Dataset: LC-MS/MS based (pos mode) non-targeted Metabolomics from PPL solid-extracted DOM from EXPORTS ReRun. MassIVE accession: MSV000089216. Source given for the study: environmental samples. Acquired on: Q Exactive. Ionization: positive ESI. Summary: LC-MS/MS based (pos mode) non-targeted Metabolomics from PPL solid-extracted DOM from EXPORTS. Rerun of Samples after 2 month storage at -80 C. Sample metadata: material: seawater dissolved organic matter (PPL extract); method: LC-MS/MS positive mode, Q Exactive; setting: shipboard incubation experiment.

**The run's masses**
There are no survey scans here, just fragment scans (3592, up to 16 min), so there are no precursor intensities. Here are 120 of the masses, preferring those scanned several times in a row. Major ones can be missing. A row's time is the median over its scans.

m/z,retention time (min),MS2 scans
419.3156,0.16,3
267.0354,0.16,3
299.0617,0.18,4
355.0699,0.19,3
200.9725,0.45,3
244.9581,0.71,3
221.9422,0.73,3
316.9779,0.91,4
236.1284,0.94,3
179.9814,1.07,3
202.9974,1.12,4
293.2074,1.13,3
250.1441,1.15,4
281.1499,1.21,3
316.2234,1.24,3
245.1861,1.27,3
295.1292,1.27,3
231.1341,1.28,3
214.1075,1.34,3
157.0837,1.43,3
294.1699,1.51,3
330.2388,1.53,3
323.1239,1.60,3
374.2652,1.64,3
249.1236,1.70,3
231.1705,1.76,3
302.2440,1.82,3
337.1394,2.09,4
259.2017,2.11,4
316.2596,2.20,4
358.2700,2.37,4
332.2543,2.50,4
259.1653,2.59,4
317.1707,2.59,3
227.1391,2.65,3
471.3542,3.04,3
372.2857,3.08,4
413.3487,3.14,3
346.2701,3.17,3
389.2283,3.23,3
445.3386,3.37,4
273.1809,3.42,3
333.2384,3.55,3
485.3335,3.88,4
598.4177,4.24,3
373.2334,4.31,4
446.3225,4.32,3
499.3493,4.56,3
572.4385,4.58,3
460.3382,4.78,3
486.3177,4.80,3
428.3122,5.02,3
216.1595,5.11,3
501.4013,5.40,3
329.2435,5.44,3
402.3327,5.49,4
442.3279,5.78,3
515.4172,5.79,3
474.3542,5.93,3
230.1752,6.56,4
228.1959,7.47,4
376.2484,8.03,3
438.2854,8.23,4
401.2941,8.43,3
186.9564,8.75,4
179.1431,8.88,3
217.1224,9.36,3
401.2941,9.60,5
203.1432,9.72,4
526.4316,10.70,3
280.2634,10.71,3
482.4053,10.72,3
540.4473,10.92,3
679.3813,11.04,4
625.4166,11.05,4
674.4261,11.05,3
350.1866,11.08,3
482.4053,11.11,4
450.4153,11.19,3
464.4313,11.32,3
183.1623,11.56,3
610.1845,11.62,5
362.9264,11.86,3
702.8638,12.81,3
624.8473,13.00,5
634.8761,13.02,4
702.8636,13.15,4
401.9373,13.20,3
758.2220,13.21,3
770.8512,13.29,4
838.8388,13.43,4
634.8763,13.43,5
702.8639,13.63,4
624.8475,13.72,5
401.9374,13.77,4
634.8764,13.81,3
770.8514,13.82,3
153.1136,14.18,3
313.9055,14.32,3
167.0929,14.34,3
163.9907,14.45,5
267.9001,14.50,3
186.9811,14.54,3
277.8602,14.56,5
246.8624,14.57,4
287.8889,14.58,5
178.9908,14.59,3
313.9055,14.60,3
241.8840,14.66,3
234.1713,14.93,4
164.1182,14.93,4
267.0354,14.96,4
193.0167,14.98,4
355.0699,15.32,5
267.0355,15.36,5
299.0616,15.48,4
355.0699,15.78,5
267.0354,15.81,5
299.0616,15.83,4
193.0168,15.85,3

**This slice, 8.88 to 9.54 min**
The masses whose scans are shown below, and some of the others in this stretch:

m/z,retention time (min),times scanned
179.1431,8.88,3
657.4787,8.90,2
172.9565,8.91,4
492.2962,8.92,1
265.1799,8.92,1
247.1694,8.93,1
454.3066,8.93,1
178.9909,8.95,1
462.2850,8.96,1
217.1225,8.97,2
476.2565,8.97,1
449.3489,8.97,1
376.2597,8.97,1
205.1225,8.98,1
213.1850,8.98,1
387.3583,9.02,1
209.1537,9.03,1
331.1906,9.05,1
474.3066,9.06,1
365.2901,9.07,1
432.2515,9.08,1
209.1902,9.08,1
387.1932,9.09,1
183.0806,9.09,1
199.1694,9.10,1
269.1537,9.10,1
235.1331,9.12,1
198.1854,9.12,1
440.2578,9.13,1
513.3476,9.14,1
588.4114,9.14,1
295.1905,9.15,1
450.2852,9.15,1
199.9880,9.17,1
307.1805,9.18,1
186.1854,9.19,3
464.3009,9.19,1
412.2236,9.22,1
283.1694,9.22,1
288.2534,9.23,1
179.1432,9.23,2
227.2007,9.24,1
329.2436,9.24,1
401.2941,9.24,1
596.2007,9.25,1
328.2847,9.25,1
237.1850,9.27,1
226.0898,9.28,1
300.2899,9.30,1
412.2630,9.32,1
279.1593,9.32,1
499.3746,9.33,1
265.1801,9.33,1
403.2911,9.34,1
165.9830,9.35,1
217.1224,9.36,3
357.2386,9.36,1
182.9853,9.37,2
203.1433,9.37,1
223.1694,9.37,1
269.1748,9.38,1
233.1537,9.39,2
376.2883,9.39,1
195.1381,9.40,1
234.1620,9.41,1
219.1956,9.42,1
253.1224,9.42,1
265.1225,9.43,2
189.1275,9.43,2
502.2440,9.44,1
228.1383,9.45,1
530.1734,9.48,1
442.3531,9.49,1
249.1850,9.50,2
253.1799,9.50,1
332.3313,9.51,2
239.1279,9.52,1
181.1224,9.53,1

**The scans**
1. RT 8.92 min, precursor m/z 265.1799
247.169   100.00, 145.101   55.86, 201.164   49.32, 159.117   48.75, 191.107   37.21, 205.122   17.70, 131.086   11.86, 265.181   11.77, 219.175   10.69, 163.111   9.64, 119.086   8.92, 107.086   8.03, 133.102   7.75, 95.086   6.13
Ion C16H25O3+, likely [M+H]+ of C16H24O3; structure open.
Peaks: 265.181 = C16H25O3+ precursor; 247.169 = C16H23O2+ (loss of H2O); 219.175 = C15H23O+ (loss of CH2O2); 201.164 = C15H21+ (loss of CH2O2 + H2O); 191.107 = C12H15O2+ (loss of C4H10O); 163.111 = C11H15O+; 159.117 = C12H15+; 145.101 = C11H13+; 133.102 = C10H13+; 131.086 = C10H11+; 119.086 = C9H11+; 107.086 = C8H11+; 95.086 = C7H11+

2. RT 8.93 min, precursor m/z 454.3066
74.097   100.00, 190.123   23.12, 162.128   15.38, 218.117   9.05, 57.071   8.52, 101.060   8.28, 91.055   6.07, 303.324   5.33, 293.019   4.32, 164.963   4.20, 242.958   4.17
Best ion formula, uncertain: C27H40N3O3+.
Candidates for C27H39N3O3 [M+H]+, with the chance of each: CCN(CC)C(=O)C(C)C1CCC2(C)CCC(NC(=O)c3ccc(C#N)cc3)C(C)C2C1O: 39%; CC(C(=O)NC(C)(C)C)C1CCC2(C)CCC(NC(=O)c3ccc(C#N)cc3)C(C)C2C1O: 4%; other: 57%
Peaks: 218.117 = C13H16NO2+; 190.123 = C12H16NO+; 162.128 = C11H16N+; 101.060 = C5H9O2+; 91.055 = C7H7+; 74.097 = C4H12N+; 57.071 = C4H9+

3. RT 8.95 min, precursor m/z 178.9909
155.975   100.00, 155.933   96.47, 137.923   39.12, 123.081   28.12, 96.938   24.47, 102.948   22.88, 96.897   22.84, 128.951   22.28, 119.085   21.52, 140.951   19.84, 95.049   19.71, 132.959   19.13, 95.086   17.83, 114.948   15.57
Reads as inorganic or metal-containing ion.

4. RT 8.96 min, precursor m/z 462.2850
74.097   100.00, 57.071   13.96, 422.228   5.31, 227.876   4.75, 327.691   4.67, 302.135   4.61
Best ion formula, uncertain: C26H40NO6+. A better scan would help confirm this.
Peaks: 74.097 = C4H12N+; 57.071 = C4H9+

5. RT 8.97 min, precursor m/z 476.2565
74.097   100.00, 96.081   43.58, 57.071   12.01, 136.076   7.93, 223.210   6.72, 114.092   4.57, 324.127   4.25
Low-mass fragments fit 136.076 C8H10NO+, 96.081 C6H10N+, 74.097 C4H12N+, 57.071 C4H9+.

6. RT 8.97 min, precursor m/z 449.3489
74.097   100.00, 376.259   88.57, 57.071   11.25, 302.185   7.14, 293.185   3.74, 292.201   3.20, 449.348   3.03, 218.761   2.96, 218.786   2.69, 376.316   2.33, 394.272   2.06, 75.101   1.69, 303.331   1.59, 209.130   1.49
Low-mass fragments fit 74.097 C4H12N+. Ranked ion formulas (unconfirmed): C25H45N4O3+ 0.38.

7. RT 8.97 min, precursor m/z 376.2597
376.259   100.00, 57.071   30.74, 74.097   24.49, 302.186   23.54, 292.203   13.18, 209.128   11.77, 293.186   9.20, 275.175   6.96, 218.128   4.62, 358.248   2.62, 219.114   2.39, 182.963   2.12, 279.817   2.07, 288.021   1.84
Likely CC(C)(C)C(=O)Nc1cc(NC(=O)C(C)(C)C)cc(NC(=O)C(C)(C)C)c1 (C21H33N3O3, [M+H]+). Likely class: Benzene and substituted derivatives.
Candidates for C21H33N3O3 [M+H]+, with the chance of each: CC(C)(C)C(=O)Nc1cc(NC(=O)C(C)(C)C)cc(NC(=O)C(C)(C)C)c1: 72%; other: 28%
Peaks: 376.259 = C21H34N3O3+ precursor; 293.186 = C16H25N2O3+ (loss of C5H9N); 292.203 = C16H26N3O2+ from *Nc1cc(NC(=O)C(C)(C)C)cc(NC(=O)C(C)(C)C)c1; 219.114 = C12H15N2O2+; 218.128 = C12H16N3O+; 209.128 = C11H17N2O2+; 74.097 = C4H12N+; 57.071 = C4H9+ from *C(C)(C)C

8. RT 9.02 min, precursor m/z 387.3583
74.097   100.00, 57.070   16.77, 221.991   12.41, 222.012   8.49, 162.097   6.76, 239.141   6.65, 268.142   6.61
Best ion formula, uncertain: C22H47N2O3+.
Candidates for C22H43NO3 [M+NH4]+, with the chance of each: 18-(2-methylpropylamino)-18-oxooctadecanoic acid, CC(C)CNC(=O)CCCCCCCCCCCCCCCCC(=O)O (in silico): 8%; 18-(butylamino)-18-oxooctadecanoic acid, CCCCNC(=O)CCCCCCCCCCCCCCCCC(=O)O: 5%; other: 87%
Peaks: 74.097 = C4H12N+; 57.070 = C4H9+

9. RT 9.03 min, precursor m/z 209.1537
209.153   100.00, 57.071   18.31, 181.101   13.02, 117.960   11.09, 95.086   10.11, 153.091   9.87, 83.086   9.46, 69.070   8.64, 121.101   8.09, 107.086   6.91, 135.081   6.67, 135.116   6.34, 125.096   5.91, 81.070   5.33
Ion formula C13H21O2+; adduct and structure open.
Peaks: 209.153 = C13H21O2+ precursor; 153.091 = C9H13O2+ (loss of C4H8); 135.081 = C9H11O+ (loss of C4H10O); 125.096 = C8H13O+ (loss of C5H8O); 121.101 = C9H13+ (loss of C4H8O2); 107.086 = C8H11+; 95.086 = C7H11+; 83.086 = C6H11+; 81.070 = C6H9+; 69.070 = C5H9+; 57.071 = C4H9+

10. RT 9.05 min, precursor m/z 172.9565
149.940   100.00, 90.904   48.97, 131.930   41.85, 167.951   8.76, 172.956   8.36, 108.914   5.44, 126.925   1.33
Reads as inorganic or metal-containing ion.

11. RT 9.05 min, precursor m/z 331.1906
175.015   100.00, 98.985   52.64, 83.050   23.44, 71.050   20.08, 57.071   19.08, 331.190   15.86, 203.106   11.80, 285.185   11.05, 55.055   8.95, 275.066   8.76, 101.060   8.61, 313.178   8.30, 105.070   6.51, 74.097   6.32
Best ion formula, uncertain: C20H27O4+. Much of the strong signal is not assigned to this ion.

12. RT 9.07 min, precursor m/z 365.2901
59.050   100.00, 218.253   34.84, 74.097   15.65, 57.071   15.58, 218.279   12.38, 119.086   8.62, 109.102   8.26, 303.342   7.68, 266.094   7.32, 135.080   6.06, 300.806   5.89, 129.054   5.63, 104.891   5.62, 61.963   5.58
Ion C19H41O6+, likely [M+H]+ of C19H40O6; structure open. Likely class: Organooxygen compounds.
Candidates for C19H40O6 [M+H]+, with the chance of each: 5,8,11,14-tetramethyl-4,7,10,13,16-pentaoxaicosan-2-ol, CCCCOCC(C)OCC(C)OCC(C)OCC(C)OCC(C)O: 18%; CCCCOC(C)COC(C)COC(C)COC(C)COC(C)CO: 8%; other: 74%
Peaks: 135.080 = C9H11O+; 119.086 = C9H11+; 109.102 = C8H13+; 59.050 = C3H7O+; 57.071 = C4H9+

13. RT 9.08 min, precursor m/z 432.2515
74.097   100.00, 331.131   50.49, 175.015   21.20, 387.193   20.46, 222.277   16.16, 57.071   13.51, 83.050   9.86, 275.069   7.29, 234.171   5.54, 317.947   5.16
Low-mass fragments fit 83.050 C5H7O+, 74.097 C4H12N+, 57.071 C4H9+. Ranked ion formulas (unconfirmed): C21H39NO6P+ 0.33.

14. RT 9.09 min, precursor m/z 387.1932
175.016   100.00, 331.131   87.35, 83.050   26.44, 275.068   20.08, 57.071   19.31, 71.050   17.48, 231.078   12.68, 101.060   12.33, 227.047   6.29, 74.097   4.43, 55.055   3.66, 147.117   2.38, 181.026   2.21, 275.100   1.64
Best ion formula, uncertain: C21H27N2O5+.
Peaks: 331.131 = C17H19N2O5+ (loss of C4H8); 275.068 = C13H11N2O5+; 101.060 = C5H9O2+; 83.050 = C5H7O+; 74.097 = C4H12N+; 71.050 = C4H7O+; 57.071 = C4H9+

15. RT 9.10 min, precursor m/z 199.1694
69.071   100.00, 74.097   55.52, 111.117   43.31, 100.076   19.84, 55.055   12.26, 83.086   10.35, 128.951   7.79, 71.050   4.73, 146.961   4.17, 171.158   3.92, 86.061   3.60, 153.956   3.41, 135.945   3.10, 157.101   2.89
Ion formula C12H23O2+; adduct and structure open. A better scan would help confirm this.
Candidates, with the chance of each: CC(C)C(=O)OCC(C)(C)C(O)C(C)C as [M+H-H2O]+: 11%; [(E)-6-methylhept-4-enyl] 2-methylpropanoate, CC(C)C=CCCCOC(=O)C(C)C as [M+H]+: 3%; other: 86%
Peaks: 111.117 = C8H15+ (loss of C4H8O2); 83.086 = C6H11+; 71.050 = C4H7O+; 69.071 = C5H9+; 55.055 = C4H7+

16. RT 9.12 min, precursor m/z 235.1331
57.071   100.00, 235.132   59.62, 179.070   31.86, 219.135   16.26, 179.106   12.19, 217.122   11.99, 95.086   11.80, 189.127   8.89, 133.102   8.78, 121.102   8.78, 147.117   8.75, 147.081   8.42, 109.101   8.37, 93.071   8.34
Ion C14H19O3+, likely [M+H]+ of C14H18O3; structure open.
Peaks: 235.132 = C14H19O3+ precursor; 189.127 = C13H17O+ (loss of CH2O2); 179.106 = C11H15O2+ (loss of C3H4O); 179.070 = C10H11O3+ (loss of C4H8); 147.117 = C11H15+ (loss of C3H4O3); 147.081 = C10H11O+ (loss of C4H8O2); 133.102 = C10H13+; 121.102 = C9H13+; 109.101 = C8H13+; 95.086 = C7H11+; 93.071 = C7H9+; 57.071 = C4H9+

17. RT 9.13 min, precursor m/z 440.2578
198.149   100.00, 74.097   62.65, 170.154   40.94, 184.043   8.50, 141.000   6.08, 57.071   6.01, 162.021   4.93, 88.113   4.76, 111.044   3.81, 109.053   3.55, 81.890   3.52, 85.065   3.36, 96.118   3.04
Low-mass fragments fit 170.154 C10H20NO+, 74.097 C4H12N+.

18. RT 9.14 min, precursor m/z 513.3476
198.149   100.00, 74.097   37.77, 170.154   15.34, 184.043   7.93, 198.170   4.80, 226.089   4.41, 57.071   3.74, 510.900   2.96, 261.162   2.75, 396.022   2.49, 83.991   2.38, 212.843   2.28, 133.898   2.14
Low-mass fragments fit 170.154 C10H20NO+, 74.097 C4H12N+.

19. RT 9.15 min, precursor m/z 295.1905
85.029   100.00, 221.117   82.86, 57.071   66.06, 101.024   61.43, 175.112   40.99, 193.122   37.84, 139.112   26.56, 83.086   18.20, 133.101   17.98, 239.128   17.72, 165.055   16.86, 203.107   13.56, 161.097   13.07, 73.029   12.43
Ion C17H27O4+, likely [M+H]+ of C17H26O4; structure open.
Peaks: 239.128 = C13H19O4+ (loss of C4H8); 221.117 = C13H17O3+ (loss of C4H10O); 193.122 = C12H17O2+; 175.112 = C12H15O+; 165.055 = C9H9O3+; 161.097 = C11H13O+; 139.112 = C9H15O+; 133.101 = C10H13+; 101.024 = C4H5O3+; 85.029 = C4H5O2+; 83.086 = C6H11+; 73.029 = C3H5O2+; 57.071 = C4H9+

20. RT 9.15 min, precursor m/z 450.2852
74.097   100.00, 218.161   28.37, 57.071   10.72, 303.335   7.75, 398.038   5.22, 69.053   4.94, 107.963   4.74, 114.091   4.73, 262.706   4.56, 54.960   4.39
Best ion formula, uncertain: C25H40NO6+. A better scan would help confirm this.
Peaks: 74.097 = C4H12N+; 57.071 = C4H9+

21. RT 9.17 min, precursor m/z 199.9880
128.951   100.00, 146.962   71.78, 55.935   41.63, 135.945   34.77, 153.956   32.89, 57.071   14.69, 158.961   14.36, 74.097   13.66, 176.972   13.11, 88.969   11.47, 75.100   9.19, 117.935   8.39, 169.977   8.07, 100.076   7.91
Reads as inorganic or metal-containing ion.

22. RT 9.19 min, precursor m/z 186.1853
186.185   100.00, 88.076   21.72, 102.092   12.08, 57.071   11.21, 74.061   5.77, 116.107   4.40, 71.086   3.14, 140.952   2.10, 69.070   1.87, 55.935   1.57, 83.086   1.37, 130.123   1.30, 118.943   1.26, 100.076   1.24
Likely undecanamide, CCCCCCCCCCC(N)=O or a close isomer (C11H23NO, [M+H]+). Likely class: Fatty Acyls.
Peaks: 186.185 = C11H24NO+ precursor; 130.123 = C7H16NO+ (loss of C4H8); 116.107 = C6H14NO+ (loss of C5H10); 102.092 = C5H12NO+ (loss of C6H12); 100.076 = C5H10NO+ (loss of C6H14); 88.076 = C4H10NO+ (loss of C7H14); 83.086 = C6H11+; 74.061 = C3H8NO+; 71.086 = C5H11+; 69.070 = C5H9+; 57.071 = C4H9+

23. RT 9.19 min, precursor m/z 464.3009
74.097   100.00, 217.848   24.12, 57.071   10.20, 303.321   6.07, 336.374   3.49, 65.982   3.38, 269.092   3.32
Ion formula C26H42NO6+; adduct and structure open. A better scan would help confirm this.
Peaks: 57.071 = C4H9+

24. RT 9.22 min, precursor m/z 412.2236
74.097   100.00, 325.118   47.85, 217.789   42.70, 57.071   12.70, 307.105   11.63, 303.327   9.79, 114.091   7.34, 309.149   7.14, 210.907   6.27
Low-mass fragments fit 114.091 C6H12NO+, 74.097 C4H12N+, 57.071 C4H9+.

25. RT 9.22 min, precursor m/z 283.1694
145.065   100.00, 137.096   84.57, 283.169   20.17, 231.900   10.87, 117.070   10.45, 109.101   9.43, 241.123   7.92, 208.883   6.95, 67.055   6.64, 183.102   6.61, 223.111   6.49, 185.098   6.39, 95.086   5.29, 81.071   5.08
Ion C19H23O2+, likely [M+H]+ of C19H22O2; structure open.
Peaks: 283.169 = C19H23O2+ precursor; 241.123 = C16H17O2+ (loss of C3H6); 185.098 = C13H13O+ (loss of C6H10O); 145.065 = C10H9O+; 137.096 = C9H13O+; 117.070 = C9H9+; 109.101 = C8H13+; 95.086 = C7H11+; 81.071 = C6H9+; 67.055 = C5H7+

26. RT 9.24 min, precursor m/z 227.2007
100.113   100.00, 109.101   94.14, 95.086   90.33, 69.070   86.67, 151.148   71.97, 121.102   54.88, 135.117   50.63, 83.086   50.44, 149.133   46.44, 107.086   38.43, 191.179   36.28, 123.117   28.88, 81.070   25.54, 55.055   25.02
Ion C14H27O2+, likely [M+H]+ of C14H26O2; structure open.
Peaks: 191.179 = C14H23+ (loss of 2 H2O); 151.148 = C11H19+ (loss of C3H8O2); 149.133 = C11H17+; 123.117 = C9H15+; 121.102 = C9H13+; 109.101 = C8H13+; 107.086 = C8H11+; 95.086 = C7H11+; 83.086 = C6H11+; 81.070 = C6H9+; 69.070 = C5H9+; 55.055 = C4H7+

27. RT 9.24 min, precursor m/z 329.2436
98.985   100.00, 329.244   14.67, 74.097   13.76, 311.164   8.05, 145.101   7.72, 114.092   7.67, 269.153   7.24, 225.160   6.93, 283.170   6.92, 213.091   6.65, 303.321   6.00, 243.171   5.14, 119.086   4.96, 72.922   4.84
Ion formula C17H33N2O4+; adduct and structure open. A better scan would help confirm this. Much of the strong signal is not assigned to this ion.

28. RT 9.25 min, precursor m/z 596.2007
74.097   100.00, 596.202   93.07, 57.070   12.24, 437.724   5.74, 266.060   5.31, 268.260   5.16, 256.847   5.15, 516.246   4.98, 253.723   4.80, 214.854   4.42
Low-mass fragments fit 74.097 C4H12N+, 57.070 C4H9+. Ranked ion formulas (unconfirmed): C37H30N3O3S+ 0.14.

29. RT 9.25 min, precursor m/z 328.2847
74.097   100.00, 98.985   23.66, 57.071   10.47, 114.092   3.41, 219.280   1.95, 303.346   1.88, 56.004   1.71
Ion formula C19H38NO3+; adduct and structure open.
Peaks: 74.097 = C4H12N+; 57.071 = C4H9+

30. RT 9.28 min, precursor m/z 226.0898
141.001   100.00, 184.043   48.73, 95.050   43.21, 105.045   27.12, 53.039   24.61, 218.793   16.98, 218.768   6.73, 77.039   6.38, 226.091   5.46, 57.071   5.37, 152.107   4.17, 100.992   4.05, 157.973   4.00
Ion C11H16NO2S+, likely [M+H]+ of C11H15NO2S; structure open. Likely class: Benzene and substituted derivatives.
Candidates for C11H15NO2S [M+H]+, with the chance of each: N-pent-4-en-2-ylbenzenesulfonamide, C=CCC(C)NS(=O)(=O)c1ccccc1: 19%; other: 81%
Peaks: 226.091 = C11H16NO2S+ precursor; 184.043 = C8H10NO2S+ (loss of C3H6); 152.107 = C9H14NO+ (loss of C2H2OS); 141.001 = C6H5O2S+ (loss of C5H11N); 95.050 = C6H7O+; 77.039 = C6H5+; 57.071 = C4H9+; 53.039 = C4H5+

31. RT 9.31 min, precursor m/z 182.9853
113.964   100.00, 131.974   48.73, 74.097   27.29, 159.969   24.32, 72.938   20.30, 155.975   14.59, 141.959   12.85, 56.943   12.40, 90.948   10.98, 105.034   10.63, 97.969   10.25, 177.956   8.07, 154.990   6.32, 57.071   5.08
Reads as inorganic or metal-containing ion.

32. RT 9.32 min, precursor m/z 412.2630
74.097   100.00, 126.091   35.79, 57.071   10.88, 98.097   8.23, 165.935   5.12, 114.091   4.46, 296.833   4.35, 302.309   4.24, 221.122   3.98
Ranked ion formulas (unconfirmed): C21H38N3O3S+ 0.55; C29H34NO+ 0.45. Top candidate: [M+H]+ of C21H37N3O3S. Assuming C21H38N3O3S+: assigned product ions: 126.091 C7H12NO+, 114.091 C6H12NO+, 98.097 C6H12N+, 74.097 C4H12N+, 57.071 C4H9+.

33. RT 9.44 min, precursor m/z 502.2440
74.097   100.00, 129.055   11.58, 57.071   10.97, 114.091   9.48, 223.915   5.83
Ranked ion formulas (unconfirmed): C27H36NO8+ 0.62. Assuming C27H36NO8+: fragments: 129.055 C6H9O3+, 57.071 C4H9+.

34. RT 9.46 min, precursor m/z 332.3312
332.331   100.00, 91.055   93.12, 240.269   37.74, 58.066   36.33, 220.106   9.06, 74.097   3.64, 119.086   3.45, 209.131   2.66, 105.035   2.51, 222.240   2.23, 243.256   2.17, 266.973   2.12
Ion formula C23H42N+; adduct and structure open. Likely class: Benzene and substituted derivatives.
Peaks: 332.331 = C23H42N+ precursor; 240.269 = C16H34N+ (loss of C7H8); 91.055 = C7H7+; 58.066 = C3H8N+

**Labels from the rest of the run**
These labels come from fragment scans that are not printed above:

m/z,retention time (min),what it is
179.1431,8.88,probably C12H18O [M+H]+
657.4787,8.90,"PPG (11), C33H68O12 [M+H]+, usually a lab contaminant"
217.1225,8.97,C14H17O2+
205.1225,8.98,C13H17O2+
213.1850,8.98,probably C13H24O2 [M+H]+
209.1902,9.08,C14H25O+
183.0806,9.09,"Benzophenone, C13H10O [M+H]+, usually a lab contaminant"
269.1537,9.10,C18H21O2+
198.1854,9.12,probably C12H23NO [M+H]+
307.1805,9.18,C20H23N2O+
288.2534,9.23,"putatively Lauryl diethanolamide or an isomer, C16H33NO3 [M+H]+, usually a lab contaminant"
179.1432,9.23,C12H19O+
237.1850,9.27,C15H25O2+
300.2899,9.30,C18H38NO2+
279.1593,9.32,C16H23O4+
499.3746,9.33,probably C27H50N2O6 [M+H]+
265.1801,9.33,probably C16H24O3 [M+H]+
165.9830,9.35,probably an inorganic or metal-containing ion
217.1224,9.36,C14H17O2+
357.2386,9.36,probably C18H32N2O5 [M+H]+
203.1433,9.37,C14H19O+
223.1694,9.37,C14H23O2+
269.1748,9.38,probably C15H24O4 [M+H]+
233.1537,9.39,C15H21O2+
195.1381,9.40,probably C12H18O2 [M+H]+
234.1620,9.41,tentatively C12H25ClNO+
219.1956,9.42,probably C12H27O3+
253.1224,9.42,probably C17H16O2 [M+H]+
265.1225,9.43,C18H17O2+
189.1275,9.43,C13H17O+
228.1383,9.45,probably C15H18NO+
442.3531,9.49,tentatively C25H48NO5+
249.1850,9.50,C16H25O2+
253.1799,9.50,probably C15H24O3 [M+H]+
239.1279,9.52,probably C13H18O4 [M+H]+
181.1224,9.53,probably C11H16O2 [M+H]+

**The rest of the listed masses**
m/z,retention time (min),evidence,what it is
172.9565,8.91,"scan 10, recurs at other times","probably an inorganic or metal-containing ion (perhaps background, or a peak's tail)"
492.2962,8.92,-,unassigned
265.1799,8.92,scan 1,probably C16H24O3 [M+H]+
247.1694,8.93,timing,probably [M+H-H2O]+ of the molecule that gives 265.1799 (C16H24O3)
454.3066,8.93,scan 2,tentatively C27H40N3O3+
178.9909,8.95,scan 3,probably an inorganic or metal-containing ion
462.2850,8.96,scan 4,tentatively C26H40NO6+
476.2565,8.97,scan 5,unassigned
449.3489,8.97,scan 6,unassigned
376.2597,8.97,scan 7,"likely CC(C)(C)C(=O)Nc1cc(NC(=O)C(C)(C)C)cc(NC(=O)C(C)(C)C)c1, C21H33N3O3 [M+H]+, usually a lab contaminant"
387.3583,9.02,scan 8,tentatively C22H47N2O3+
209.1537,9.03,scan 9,C13H21O2+
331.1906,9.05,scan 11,tentatively C20H27O4+ (the spectrum may be mixed)
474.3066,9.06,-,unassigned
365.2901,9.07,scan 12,probably C19H40O6 [M+H]+
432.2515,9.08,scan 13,unassigned
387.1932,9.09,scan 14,tentatively C21H27N2O5+
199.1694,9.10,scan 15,probably C12H23O2+
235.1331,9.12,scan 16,probably C14H18O3 [M+H]+
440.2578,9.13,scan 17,unassigned
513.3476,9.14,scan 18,unassigned
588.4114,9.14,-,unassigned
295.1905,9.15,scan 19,probably C17H26O4 [M+H]+
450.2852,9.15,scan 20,tentatively C25H40NO6+
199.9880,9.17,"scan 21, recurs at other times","probably an inorganic or metal-containing ion (perhaps background, or a peak's tail)"
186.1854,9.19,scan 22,"likely undecanamide or an isomer, C11H23NO [M+H]+"
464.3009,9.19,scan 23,probably C26H42NO6+
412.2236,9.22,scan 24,unassigned
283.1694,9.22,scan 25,probably C19H22O2 [M+H]+
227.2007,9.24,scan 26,probably C14H26O2 [M+H]+
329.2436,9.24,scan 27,probably C17H33N2O4+ (the spectrum may be mixed)
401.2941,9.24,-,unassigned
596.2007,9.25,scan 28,unassigned
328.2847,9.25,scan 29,C19H38NO3+
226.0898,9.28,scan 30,probably C11H15NO2S [M+H]+
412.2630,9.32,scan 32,unassigned
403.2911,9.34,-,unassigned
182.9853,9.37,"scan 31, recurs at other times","probably an inorganic or metal-containing ion (perhaps background, or a peak's tail)"
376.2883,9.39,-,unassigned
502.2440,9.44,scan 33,unassigned
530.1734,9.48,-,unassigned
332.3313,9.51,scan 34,C23H42N+

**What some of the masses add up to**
- At 8.92 min, 2 masses probably come from one molecule, C16H24O3: 265.1799 [M+H]+ and 247.1694 [M+H-H2O]+.